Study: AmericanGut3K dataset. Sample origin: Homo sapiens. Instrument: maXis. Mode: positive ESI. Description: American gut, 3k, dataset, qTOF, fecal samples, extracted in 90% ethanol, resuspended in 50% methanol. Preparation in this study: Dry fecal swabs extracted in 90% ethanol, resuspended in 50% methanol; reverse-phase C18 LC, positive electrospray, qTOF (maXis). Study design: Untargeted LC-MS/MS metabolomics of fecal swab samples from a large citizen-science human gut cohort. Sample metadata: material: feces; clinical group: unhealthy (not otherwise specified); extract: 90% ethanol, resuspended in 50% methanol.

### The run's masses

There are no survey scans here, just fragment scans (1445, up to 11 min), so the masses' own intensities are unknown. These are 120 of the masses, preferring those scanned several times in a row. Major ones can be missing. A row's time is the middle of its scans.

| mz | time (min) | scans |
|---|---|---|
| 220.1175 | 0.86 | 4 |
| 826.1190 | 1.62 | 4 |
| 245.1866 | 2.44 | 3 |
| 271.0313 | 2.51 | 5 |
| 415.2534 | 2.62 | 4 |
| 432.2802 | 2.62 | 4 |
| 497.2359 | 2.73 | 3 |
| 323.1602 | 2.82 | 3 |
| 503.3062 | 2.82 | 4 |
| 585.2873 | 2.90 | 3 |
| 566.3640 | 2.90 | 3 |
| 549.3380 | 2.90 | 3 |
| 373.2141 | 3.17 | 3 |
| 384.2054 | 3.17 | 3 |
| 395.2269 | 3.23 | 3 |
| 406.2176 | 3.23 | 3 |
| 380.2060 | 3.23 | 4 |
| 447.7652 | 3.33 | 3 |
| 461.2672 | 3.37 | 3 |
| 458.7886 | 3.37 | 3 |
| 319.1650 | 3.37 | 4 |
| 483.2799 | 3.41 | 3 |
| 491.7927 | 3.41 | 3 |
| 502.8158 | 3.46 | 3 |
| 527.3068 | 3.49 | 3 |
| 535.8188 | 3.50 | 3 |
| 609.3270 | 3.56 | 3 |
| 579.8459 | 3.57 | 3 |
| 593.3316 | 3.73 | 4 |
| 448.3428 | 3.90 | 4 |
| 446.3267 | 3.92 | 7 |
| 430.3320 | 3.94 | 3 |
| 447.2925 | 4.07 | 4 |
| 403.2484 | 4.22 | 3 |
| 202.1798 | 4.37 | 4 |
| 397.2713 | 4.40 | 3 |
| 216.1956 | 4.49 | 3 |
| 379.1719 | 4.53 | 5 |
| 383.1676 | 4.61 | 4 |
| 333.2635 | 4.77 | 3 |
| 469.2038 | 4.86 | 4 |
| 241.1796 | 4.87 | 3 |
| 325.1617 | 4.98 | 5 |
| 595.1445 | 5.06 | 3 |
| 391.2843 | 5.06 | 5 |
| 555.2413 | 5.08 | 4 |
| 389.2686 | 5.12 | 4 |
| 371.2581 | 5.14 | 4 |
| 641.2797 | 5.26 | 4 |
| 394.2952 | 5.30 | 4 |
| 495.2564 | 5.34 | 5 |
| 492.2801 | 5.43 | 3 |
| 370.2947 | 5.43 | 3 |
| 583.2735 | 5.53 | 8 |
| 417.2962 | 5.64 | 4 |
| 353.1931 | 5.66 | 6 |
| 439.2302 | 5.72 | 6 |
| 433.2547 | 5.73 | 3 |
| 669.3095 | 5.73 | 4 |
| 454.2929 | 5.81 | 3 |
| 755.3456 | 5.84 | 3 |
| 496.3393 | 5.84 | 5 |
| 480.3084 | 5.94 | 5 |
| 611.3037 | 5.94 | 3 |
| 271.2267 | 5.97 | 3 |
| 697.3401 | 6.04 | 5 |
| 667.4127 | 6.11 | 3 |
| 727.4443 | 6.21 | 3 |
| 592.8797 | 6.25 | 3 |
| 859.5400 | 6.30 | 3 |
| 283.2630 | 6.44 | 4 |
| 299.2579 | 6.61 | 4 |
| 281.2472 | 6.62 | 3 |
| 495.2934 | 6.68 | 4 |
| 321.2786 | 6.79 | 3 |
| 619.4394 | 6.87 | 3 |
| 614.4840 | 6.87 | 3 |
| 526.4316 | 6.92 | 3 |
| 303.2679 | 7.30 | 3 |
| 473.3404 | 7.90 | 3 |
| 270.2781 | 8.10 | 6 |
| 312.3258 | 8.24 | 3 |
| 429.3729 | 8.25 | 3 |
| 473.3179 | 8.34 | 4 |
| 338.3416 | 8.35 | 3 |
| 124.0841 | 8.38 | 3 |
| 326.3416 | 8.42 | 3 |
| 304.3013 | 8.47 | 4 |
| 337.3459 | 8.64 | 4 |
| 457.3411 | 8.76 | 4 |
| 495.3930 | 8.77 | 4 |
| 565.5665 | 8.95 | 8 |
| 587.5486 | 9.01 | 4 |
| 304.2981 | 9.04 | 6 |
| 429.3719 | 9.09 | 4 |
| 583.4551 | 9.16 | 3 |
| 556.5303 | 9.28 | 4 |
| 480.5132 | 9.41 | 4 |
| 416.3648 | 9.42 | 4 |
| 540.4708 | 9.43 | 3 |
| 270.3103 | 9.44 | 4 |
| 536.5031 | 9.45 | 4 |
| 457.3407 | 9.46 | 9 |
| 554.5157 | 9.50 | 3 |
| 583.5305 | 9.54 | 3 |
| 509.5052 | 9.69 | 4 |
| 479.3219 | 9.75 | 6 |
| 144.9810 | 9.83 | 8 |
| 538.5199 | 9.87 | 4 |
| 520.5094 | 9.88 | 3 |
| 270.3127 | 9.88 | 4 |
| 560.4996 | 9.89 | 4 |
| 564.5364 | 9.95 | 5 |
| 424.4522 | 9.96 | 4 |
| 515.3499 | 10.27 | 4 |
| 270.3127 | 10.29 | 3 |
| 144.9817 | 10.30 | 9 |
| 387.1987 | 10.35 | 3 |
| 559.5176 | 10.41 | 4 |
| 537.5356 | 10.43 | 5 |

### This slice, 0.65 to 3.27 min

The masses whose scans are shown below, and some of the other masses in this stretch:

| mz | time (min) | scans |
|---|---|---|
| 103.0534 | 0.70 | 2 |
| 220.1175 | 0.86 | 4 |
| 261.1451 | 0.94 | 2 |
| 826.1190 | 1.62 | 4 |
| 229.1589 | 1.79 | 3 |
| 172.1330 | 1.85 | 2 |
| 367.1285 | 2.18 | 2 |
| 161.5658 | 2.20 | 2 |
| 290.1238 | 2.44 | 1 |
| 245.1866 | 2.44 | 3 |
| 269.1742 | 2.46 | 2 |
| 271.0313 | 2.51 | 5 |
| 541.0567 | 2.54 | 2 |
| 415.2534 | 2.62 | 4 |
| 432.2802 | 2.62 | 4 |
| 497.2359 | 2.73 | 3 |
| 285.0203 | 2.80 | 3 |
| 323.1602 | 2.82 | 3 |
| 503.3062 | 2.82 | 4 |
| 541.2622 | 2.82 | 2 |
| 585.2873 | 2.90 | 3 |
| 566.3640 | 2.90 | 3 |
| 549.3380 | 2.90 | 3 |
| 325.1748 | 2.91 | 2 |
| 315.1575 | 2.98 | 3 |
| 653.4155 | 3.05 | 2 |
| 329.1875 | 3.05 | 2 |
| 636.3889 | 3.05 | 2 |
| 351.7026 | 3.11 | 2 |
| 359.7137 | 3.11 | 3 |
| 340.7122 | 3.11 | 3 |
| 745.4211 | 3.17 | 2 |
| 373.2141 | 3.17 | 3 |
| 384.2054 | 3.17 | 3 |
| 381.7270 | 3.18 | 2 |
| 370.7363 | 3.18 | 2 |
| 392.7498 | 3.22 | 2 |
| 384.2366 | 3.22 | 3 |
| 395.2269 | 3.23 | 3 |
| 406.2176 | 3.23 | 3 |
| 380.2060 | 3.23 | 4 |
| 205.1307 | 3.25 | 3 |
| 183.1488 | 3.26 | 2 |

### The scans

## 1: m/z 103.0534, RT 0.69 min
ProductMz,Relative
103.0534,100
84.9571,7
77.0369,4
Ion formula probably C8H7+. This scan alone may not settle the call.

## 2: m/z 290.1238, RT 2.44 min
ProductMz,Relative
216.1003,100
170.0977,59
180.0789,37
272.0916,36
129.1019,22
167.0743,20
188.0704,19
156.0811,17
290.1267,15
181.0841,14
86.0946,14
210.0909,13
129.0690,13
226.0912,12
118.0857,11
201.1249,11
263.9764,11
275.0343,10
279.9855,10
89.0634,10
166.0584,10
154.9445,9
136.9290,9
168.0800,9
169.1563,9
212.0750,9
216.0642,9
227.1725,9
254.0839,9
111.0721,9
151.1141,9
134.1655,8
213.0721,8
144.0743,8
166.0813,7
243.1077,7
Small ions: 129.0690 C10H9+, 118.0857 C5H12NO2+. No formula scored well. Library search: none.

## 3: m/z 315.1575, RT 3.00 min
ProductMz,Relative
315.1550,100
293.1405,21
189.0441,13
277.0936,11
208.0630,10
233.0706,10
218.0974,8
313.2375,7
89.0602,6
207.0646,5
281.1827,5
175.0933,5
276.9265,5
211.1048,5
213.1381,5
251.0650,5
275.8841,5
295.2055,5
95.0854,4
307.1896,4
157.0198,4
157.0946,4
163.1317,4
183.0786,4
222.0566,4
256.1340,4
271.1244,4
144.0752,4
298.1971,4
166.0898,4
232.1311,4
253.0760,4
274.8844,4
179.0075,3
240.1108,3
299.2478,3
Small ions: 163.1317 C8H19O3+, 95.0854 C7H11+, 89.0602 C4H9O2+. No formula scored well. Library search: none.

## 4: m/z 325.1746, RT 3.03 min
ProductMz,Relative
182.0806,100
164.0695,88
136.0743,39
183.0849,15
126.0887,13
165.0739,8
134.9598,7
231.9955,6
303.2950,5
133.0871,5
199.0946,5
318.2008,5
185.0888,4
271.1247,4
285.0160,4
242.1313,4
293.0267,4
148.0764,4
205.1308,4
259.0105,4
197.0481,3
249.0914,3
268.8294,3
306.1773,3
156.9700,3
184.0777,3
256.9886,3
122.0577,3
Ion formula probably C16H25N2O5+. The call may need more than this one scan. (p = 0.58).
Fragment ions: m/z 182.0806 C9H12NO3+ loss of C7H13NO2; m/z 164.0695 C9H10NO2+ loss of C7H15NO3

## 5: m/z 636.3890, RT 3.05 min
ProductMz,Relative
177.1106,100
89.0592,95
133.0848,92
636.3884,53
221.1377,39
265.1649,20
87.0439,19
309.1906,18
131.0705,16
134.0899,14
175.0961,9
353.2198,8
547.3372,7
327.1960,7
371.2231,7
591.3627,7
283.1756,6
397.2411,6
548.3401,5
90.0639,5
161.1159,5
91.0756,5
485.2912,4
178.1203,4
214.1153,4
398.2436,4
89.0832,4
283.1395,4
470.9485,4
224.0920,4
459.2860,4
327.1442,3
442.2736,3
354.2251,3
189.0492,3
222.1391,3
Small ions: 131.0705 C6H11O3+, 89.0592 C4H9O2+, 87.0439 C4H7O2+. No formula scored well. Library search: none.

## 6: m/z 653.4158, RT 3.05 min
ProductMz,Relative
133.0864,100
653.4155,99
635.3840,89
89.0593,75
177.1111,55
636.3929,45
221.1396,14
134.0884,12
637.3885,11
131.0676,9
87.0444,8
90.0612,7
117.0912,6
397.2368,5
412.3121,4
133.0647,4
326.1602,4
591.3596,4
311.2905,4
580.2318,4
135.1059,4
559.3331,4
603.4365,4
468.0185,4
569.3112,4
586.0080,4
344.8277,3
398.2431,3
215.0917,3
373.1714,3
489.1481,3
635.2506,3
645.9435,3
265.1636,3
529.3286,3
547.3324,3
Small ions: 133.0864 C6H13O3+, 117.0912 C6H13O2+, 89.0593 C4H9O2+, 87.0444 C4H7O2+. No formula scored well. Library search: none.

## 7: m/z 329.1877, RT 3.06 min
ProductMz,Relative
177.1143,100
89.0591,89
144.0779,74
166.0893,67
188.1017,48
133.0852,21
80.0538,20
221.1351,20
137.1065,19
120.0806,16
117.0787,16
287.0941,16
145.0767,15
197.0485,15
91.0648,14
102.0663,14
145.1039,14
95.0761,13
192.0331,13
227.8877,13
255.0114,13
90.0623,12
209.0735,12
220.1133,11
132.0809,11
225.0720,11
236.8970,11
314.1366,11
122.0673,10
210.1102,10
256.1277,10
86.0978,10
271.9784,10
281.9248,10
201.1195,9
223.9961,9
Ion formula probably C19H25N2O3+. This scan alone may not settle the call. (p = 0.76).
Fragment ions: m/z 145.0767 C9H9N2+ loss of C10H16O3; m/z 137.1065 C8H13N2+ loss of C11H12O3; m/z 132.0809 C9H10N+ loss of C10H15NO3; m/z 120.0806 C8H10N+

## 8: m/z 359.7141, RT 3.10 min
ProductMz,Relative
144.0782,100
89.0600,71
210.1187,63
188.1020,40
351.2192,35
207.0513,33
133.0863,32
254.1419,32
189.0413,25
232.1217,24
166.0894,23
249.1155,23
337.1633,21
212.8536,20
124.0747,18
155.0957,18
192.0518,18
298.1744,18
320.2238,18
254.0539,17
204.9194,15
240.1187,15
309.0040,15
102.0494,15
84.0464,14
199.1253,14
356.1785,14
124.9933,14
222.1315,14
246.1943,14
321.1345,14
Small ions: 133.0863 C6H13O3+, 89.0600 C4H9O2+. No formula scored well. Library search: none.

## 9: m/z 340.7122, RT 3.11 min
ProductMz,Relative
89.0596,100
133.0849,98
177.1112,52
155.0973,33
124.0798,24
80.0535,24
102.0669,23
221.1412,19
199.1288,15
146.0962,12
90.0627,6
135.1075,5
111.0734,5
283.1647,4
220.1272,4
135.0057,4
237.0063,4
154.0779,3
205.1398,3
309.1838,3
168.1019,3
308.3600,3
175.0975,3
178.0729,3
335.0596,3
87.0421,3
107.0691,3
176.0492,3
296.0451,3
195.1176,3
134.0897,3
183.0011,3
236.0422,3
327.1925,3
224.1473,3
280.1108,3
Small ions: 89.0596 C4H9O2+. No formula scored well. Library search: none.

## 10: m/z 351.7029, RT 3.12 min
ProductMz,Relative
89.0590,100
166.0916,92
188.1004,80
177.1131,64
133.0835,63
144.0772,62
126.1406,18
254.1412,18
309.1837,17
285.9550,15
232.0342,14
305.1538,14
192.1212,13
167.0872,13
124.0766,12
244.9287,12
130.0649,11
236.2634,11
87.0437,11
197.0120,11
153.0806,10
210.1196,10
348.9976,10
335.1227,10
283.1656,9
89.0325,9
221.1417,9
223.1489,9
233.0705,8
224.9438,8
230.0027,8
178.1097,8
Small ions: 130.0649 C9H8N+, 89.0590 C4H9O2+, 87.0437 C4H7O2+. No formula scored well. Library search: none.

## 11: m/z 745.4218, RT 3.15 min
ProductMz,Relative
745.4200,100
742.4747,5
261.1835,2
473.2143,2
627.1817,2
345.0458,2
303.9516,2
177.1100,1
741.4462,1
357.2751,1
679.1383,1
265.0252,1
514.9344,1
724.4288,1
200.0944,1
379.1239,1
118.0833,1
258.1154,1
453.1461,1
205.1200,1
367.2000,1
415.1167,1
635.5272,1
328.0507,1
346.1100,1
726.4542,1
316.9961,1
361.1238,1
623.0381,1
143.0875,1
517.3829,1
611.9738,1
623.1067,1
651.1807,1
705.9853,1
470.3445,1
Ion formula probably C32H66NaO17+. This scan alone may not settle the call.

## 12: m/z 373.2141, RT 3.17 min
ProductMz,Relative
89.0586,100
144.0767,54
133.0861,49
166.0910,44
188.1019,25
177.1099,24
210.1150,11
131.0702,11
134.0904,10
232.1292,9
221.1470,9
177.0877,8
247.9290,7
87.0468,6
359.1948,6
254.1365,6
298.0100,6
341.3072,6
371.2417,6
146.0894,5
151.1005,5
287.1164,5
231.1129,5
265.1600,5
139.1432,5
Likely magnesium adduct ion: MgC11H33N4O8+. (p = 0.58)

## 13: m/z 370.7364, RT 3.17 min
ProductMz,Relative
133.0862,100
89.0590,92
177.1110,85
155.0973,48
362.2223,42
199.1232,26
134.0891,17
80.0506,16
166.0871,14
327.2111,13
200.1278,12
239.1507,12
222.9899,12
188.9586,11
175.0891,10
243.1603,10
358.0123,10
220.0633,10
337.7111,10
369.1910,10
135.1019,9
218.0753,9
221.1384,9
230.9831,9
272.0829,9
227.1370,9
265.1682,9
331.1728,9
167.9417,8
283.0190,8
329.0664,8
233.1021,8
Small ions: 135.1019 C6H15O3+, 133.0862 C6H13O3+, 89.0590 C4H9O2+. No formula scored well. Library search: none.

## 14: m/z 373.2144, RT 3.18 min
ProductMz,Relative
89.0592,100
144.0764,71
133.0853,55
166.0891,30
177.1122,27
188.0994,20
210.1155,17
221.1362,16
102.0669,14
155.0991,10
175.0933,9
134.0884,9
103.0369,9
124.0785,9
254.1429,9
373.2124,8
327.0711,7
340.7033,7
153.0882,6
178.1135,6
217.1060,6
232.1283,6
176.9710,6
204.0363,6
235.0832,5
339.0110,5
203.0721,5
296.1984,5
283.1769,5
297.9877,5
Likely magnesium adduct ion: MgC11H33N4O8+. (p = 0.58)

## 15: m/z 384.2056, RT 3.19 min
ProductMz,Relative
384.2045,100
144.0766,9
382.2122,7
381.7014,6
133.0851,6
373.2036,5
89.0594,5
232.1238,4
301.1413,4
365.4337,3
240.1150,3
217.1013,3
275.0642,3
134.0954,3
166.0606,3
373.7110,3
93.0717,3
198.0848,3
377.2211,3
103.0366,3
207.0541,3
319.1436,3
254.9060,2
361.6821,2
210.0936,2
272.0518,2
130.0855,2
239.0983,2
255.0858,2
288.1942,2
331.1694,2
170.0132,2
Small ions: 134.0954 C9H12N+, 89.0594 C4H9O2+. No formula scored well. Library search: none.

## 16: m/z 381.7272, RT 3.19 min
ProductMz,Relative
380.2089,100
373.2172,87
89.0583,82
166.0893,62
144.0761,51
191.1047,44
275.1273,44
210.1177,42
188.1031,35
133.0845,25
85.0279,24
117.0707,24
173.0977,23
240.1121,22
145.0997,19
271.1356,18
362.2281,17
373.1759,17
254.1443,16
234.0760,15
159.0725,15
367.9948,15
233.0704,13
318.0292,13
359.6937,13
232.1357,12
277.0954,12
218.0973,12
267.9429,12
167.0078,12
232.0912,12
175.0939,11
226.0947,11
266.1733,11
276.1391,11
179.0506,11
Small ions: 144.0761 C5H10N3O2+, 85.0279 C4H5O2+. No formula scored well. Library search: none.

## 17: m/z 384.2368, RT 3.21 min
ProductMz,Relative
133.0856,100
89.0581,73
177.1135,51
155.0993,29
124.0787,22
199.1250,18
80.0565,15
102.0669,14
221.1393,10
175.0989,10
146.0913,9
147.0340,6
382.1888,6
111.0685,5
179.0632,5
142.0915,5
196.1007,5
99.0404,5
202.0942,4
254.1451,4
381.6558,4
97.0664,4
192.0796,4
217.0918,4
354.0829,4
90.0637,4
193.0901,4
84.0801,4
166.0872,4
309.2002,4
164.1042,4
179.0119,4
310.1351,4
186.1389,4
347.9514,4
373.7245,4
C20H34NO6+; most likely C20H33NO6 as [M+H]+. No structure assigned. This scan alone may not settle the call. (p = 0.72).
Fragment ions: m/z 221.1393 C10H21O5+ loss of C10H13NO; m/z 192.0796 C14H10N+; m/z 177.1135 C11H15NO+•; m/z 133.0856 C6H13O3+; m/z 84.0801 C5H10N+

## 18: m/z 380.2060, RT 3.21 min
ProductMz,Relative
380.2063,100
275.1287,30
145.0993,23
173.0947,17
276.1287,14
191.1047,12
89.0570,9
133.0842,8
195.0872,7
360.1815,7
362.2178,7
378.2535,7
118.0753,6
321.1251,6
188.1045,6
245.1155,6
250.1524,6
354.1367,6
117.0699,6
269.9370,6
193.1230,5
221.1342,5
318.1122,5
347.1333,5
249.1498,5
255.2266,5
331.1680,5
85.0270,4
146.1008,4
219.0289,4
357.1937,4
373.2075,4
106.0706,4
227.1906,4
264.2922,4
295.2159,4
Ion formula probably C20H30NO6+.

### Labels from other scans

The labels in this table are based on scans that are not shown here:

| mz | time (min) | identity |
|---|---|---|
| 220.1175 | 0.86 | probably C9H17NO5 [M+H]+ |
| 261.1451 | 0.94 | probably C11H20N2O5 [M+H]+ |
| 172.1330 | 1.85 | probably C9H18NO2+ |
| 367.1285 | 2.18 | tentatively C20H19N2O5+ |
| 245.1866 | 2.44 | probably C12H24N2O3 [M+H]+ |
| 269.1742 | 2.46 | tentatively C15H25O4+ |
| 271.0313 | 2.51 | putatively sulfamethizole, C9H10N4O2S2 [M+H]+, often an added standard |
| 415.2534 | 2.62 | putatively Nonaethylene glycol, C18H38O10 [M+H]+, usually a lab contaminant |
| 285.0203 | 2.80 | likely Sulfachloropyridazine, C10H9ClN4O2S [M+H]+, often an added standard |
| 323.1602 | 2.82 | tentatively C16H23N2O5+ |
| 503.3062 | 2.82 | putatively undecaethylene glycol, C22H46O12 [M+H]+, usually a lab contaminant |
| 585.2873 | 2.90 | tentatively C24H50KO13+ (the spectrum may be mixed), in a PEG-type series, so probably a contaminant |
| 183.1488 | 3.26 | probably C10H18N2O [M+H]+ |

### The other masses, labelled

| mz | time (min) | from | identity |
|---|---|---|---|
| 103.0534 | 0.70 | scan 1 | tentatively C8H7+ |
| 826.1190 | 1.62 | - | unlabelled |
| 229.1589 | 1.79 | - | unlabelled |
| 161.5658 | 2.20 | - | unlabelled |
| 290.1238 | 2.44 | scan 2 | unlabelled |
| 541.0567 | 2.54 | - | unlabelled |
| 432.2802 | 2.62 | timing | probably [M+NH4]+ of the molecule that gives 415.2534 (putatively Nonaethylene glycol), usually a lab contaminant |
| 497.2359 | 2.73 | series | likely a PEG-type polymer or detergent, in a series with steps of C2H4O |
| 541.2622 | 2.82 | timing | probably [M+K]+ of the molecule that gives 503.3062 (putatively undecaethylene glycol), usually a lab contaminant |
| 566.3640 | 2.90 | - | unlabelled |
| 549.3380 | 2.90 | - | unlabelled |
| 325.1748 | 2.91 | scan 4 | tentatively C16H25N2O5+ |
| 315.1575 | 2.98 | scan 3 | unlabelled |
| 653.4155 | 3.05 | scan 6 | unlabelled |
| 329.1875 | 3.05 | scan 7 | tentatively C19H25N2O3+ |
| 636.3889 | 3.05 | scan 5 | unlabelled |
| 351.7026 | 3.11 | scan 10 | unlabelled |
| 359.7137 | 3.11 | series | likely a PEG-type polymer or detergent, in a series with steps of C2H4O |
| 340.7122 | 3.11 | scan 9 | unlabelled |
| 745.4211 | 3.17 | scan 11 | tentatively C32H66NaO17+ |
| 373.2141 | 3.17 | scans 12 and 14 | probably a magnesium adduct ion |
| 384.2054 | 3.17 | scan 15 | unlabelled |
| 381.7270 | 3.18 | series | likely a PEG-type polymer or detergent, in a series with steps of C2H4O |
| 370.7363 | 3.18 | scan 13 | unlabelled |
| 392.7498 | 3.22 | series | likely a PEG-type polymer or detergent, in a series with steps of C2H4O |
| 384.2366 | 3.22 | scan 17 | probably C20H33NO6 [M+H]+ |
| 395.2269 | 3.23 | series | likely a PEG-type polymer or detergent, in a series with steps of C2H4O |
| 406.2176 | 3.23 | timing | probably [M+Na]+ of the molecule that gives 384.2366 (C20H33NO6) |
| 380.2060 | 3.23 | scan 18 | tentatively C20H30NO6+ |
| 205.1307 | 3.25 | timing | probably [M+Na]+ of the molecule that gives 183.1488 (C10H18N2O) |

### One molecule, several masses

- At 2.62 min, 2 masses probably come from one molecule, putatively Nonaethylene glycol (C18H38O10), usually a lab contaminant: 415.2534 [M+H]+ and 432.2802 [M+NH4]+.
- At 2.82 min, 2 masses probably come from one molecule, putatively undecaethylene glycol (C22H46O12), usually a lab contaminant: 503.3062 [M+H]+ and 541.2622 [M+K]+.
- At 3.22 min, 2 masses probably come from one molecule, C20H33NO6: 384.2366 [M+H]+ and 406.2176 [M+Na]+.
- At 3.26 min, 2 masses probably come from one molecule, C10H18N2O: 183.1488 [M+H]+ and 205.1307 [M+Na]+.